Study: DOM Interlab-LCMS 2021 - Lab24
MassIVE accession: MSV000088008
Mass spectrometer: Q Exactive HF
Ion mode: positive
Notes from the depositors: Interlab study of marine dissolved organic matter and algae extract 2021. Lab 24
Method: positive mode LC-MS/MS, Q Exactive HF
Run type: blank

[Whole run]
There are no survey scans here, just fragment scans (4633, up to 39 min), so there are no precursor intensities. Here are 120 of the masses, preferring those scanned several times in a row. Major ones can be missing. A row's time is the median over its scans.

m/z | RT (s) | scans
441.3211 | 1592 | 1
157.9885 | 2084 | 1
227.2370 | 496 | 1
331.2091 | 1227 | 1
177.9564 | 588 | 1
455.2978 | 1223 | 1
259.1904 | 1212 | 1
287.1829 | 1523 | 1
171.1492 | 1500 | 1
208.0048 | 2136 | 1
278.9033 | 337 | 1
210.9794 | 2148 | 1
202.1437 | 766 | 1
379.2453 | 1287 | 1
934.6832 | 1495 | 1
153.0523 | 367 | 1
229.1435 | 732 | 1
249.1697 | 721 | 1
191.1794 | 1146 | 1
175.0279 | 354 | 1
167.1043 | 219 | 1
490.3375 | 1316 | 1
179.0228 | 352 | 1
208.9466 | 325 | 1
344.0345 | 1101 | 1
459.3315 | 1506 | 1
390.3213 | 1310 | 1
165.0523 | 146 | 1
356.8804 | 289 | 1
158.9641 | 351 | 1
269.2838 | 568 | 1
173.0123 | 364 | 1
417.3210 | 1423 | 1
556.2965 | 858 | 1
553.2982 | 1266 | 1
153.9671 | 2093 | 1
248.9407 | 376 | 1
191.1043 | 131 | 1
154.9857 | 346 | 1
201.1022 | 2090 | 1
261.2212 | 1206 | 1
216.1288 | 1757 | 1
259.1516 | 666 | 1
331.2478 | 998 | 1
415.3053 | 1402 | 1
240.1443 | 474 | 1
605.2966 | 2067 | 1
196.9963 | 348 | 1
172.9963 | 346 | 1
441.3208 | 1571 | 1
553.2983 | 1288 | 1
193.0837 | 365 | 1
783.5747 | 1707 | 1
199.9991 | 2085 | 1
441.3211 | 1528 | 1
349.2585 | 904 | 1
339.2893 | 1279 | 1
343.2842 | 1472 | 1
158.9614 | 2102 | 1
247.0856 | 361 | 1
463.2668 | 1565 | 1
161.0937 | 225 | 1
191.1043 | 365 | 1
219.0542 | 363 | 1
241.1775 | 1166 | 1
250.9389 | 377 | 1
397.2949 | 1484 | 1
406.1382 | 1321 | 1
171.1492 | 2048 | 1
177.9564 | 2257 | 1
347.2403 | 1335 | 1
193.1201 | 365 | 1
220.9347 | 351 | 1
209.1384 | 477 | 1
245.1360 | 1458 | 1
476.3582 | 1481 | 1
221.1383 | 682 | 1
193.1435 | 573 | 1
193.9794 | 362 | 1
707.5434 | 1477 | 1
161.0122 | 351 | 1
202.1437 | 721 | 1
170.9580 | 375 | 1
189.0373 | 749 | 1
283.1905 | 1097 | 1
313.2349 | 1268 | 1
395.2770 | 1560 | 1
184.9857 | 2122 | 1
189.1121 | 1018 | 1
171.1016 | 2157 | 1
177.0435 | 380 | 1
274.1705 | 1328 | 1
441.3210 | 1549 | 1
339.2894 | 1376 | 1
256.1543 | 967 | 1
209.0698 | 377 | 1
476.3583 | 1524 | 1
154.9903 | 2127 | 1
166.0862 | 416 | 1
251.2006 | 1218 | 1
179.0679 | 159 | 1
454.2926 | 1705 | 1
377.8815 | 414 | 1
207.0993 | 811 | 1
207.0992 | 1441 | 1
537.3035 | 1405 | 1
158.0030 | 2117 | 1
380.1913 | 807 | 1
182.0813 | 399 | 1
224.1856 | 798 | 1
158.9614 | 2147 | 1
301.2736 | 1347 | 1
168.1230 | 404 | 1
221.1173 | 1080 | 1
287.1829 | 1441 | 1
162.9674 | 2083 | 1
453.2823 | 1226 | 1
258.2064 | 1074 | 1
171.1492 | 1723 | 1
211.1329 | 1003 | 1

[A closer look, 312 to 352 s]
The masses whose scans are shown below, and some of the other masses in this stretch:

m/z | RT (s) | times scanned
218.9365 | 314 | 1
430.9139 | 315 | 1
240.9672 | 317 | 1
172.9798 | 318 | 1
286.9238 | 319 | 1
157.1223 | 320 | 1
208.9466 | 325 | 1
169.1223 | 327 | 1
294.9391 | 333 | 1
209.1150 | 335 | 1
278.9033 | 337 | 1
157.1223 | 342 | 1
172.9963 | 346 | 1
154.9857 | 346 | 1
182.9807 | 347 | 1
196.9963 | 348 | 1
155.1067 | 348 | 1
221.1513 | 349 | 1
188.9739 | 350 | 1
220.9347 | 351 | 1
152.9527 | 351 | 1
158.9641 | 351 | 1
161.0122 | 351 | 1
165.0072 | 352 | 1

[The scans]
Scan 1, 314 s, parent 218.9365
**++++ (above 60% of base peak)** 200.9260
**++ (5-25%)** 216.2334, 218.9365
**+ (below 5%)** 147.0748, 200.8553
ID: Reads as inorganic or metal-containing ion.

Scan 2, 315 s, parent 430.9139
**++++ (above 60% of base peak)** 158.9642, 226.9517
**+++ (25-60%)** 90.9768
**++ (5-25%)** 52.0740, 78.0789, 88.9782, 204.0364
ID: Reads as salt cluster ion.

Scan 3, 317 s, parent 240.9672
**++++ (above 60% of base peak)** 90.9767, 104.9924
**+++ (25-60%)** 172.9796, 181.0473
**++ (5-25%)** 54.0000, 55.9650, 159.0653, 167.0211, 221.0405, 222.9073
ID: Reads as salt cluster ion (C4H5O6Na4+).

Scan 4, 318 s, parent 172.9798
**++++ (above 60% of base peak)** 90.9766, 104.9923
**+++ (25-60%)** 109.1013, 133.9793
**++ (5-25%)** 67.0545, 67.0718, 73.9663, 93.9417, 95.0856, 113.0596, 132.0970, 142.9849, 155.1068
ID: Reads as salt cluster ion (C3H4O4Na3+).

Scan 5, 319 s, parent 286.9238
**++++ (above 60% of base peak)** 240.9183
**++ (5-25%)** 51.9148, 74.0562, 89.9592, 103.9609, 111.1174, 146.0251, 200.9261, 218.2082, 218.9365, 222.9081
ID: Reads as inorganic or metal-containing ion.

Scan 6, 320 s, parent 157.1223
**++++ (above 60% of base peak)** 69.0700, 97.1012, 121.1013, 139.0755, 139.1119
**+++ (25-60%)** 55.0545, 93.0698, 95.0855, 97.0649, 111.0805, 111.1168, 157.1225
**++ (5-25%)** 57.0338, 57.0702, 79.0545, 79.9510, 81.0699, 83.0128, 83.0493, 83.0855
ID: Likely formula C9H16O2 ([M+H]+, ion C9H17O2+). Class: Lactones.
Chance of each structure for C9H16O2 [M+H]+: Hept-trans-2-en-1-yl acetate, CCCCC=CCOC(C)=O: 3% | hex-2-en-1-yl propanoate, CCCC=CCOC(=O)CC: 3% | Delta-nonalactone, CCCCC1CCCC(=O)O1: 3% | Allyl hexanoate, C=CCOC(=O)CCCCC: 3% | none of these: 88%
Assigned peaks: m/z 55.0545 C4H7+ | m/z 57.0338 C3H5O+ | m/z 57.0702 C4H9+ | m/z 69.0700 C5H9+ (C4H8O2 lost) | m/z 79.0545 C6H7+ | m/z 81.0699 C6H9+ (C3H8O2 lost) | m/z 83.0493 C5H7O+ (C4H10O lost) | m/z 83.0855 C6H11+ (C3H6O2 lost) | m/z 93.0698 C7H9+ | m/z 95.0855 C7H11+ (C2H6O2 lost) | m/z 97.0649 C6H9O+ (C3H8O lost) | m/z 97.1012 C7H13+ (C2H4O2 lost) | m/z 111.0805 C7H11O+ (C2H6O lost) | m/z 111.1168 C8H15+ (CH2O2 lost) | m/z 121.1013 C9H13+ (2 H2O lost) | m/z 139.1119 C9H15O+ (H2O lost) | m/z 157.1225 precursor

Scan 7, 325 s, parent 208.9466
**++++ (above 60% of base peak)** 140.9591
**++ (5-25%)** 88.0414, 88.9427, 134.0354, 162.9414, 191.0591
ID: Reads as inorganic or metal-containing ion.

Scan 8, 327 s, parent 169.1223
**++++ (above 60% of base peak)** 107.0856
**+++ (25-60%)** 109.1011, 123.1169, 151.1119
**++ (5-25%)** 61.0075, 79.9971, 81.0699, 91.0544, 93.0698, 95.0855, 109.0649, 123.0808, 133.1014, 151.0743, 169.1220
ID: Likely formula C10H16O2 ([M+H]+, ion C10H17O2+).
Assigned peaks: m/z 81.0699 C6H9+ (C4H8O2 lost) | m/z 91.0544 C7H7+ | m/z 93.0698 C7H9+ (C3H8O2 lost) | m/z 95.0855 C7H11+ (C3H6O2 lost) | m/z 107.0856 C8H11+ (C2H6O2 lost) | m/z 109.0649 C7H9O+ (C3H8O lost) | m/z 109.1011 C8H13+ (C2H4O2 lost) | m/z 123.0808 C8H11O+ (C2H6O lost) | m/z 123.1169 C9H15+ (CH2O2 lost) | m/z 133.1014 C10H13+ (2 H2O lost) | m/z 151.1119 C10H15O+ (H2O lost) | m/z 169.1220 precursor

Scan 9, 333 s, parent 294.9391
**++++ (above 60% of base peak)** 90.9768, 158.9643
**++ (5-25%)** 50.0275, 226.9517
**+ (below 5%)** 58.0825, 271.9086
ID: Reads as salt cluster ion.

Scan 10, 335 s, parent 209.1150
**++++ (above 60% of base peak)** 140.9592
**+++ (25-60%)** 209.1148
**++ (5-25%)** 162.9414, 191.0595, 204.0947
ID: Best ion formula, uncertain: C10H18NaO3+. This ion alone may not settle the call. Some main peaks are unassigned, so the spectrum may be mixed.

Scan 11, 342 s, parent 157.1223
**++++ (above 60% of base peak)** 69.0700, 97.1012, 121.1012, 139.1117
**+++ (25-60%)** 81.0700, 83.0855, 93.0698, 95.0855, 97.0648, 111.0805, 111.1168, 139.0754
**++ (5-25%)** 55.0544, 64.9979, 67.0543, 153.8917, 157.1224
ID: Likely formula C9H16O2 ([M+H]+, ion C9H17O2+). Class: Lactones.
Chance of each structure for C9H16O2 [M+H]+: Hept-trans-2-en-1-yl acetate, CCCCC=CCOC(C)=O: 3% | hex-2-en-1-yl propanoate, CCCC=CCOC(=O)CC: 3% | Delta-nonalactone, CCCCC1CCCC(=O)O1: 3% | Allyl hexanoate, C=CCOC(=O)CCCCC: 3% | none of these: 88%
Assigned peaks: m/z 55.0544 C4H7+ | m/z 67.0543 C5H7+ (C4H10O2 lost) | m/z 69.0700 C5H9+ (C4H8O2 lost) | m/z 81.0700 C6H9+ (C3H8O2 lost) | m/z 83.0855 C6H11+ (C3H6O2 lost) | m/z 93.0698 C7H9+ | m/z 95.0855 C7H11+ (C2H6O2 lost) | m/z 97.0648 C6H9O+ (C3H8O lost) | m/z 97.1012 C7H13+ (C2H4O2 lost) | m/z 111.0805 C7H11O+ (C2H6O lost) | m/z 111.1168 C8H15+ (CH2O2 lost) | m/z 121.1012 C9H13+ (2 H2O lost) | m/z 139.1117 C9H15O+ (H2O lost) | m/z 157.1224 precursor

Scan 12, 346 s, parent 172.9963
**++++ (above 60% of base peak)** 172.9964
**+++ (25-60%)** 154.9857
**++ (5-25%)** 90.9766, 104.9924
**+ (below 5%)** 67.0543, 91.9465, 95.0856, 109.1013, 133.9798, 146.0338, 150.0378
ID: Precursor loses H2O to 154.9857.

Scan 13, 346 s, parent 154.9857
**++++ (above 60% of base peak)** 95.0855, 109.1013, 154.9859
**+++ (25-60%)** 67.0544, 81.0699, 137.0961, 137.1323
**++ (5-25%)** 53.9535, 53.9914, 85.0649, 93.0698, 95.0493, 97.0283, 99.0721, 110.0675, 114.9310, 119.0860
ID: Not annotated.

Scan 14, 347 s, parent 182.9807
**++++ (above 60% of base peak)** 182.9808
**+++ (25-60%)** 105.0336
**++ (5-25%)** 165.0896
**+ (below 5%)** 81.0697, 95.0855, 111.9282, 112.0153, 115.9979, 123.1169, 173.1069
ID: Unassigned.

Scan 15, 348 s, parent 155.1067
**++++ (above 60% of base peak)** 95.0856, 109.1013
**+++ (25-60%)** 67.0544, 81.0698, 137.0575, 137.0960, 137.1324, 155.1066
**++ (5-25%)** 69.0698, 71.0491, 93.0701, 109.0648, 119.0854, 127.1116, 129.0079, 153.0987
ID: Likely formula C9H14O2 ([M+H]+, ion C9H15O2+).
Chance of each structure for C9H14O2 [M+H]+: 5-pent-1-enyloxolan-2-one, CCCC=CC1CCC(=O)O1: 17% | none of these: 83%
Assigned peaks: m/z 67.0544 C5H7+ (C4H8O2 lost) | m/z 69.0698 C5H9+ (C4H6O2 lost) | m/z 71.0491 C4H7O+ (C5H8O lost) | m/z 81.0698 C6H9+ (C3H6O2 lost) | m/z 93.0701 C7H9+ (C2H6O2 lost) | m/z 95.0856 C7H11+ (C2H4O2 lost) | m/z 109.0648 C7H9O+ (C2H6O lost) | m/z 109.1013 C8H13+ (CH2O2 lost) | m/z 119.0854 C9H11+ (2 H2O lost) | m/z 127.1116 C8H15O+ (CO lost) | m/z 137.0960 C9H13O+ (H2O lost) | m/z 155.1066 precursor

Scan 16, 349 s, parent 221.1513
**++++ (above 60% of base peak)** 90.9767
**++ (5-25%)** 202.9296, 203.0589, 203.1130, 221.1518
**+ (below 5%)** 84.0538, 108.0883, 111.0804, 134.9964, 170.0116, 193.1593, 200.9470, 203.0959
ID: The ion is C12H22NaO2+. This ion alone may not settle the call. Some main peaks are unassigned, so the spectrum may be mixed.

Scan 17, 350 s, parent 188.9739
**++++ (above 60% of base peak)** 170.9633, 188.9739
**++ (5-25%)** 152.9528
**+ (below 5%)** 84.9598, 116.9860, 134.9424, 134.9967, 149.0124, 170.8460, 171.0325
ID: Reads as inorganic or metal-containing ion.

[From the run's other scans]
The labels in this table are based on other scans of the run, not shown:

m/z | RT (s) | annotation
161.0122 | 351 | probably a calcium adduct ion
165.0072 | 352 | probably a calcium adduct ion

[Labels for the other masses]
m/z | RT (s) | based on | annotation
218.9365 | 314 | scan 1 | probably an inorganic or metal-containing ion
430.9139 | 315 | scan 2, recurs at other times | probably a salt cluster ion (perhaps background, or a peak's tail)
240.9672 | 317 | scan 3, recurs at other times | probably a salt cluster ion (perhaps background, or a peak's tail)
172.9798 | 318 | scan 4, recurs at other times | probably a salt cluster ion (perhaps background, or a peak's tail)
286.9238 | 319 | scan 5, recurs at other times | probably an inorganic or metal-containing ion (perhaps background, or a peak's tail)
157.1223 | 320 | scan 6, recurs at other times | probably C9H16O2 [M+H]+ (perhaps background, or a peak's tail)
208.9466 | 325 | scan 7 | probably an inorganic or metal-containing ion
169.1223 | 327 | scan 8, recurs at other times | probably C10H16O2 [M+H]+ (perhaps background, or a peak's tail)
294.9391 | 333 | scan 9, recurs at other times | probably a salt cluster ion (perhaps background, or a peak's tail)
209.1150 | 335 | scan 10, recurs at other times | tentatively C10H18NaO3+ (the spectrum may be mixed) (perhaps background, or a peak's tail)
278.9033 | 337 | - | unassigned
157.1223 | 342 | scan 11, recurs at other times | probably C9H16O2 [M+H]+ (perhaps background, or a peak's tail)
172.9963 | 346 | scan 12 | unassigned
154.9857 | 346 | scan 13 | unassigned
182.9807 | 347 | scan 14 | unassigned
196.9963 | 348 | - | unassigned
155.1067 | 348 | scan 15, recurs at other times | probably C9H14O2 [M+H]+ (perhaps background, or a peak's tail)
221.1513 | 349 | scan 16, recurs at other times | probably C12H22NaO2+ (the spectrum may be mixed) (perhaps background, or a peak's tail)
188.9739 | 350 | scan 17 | probably an inorganic or metal-containing ion
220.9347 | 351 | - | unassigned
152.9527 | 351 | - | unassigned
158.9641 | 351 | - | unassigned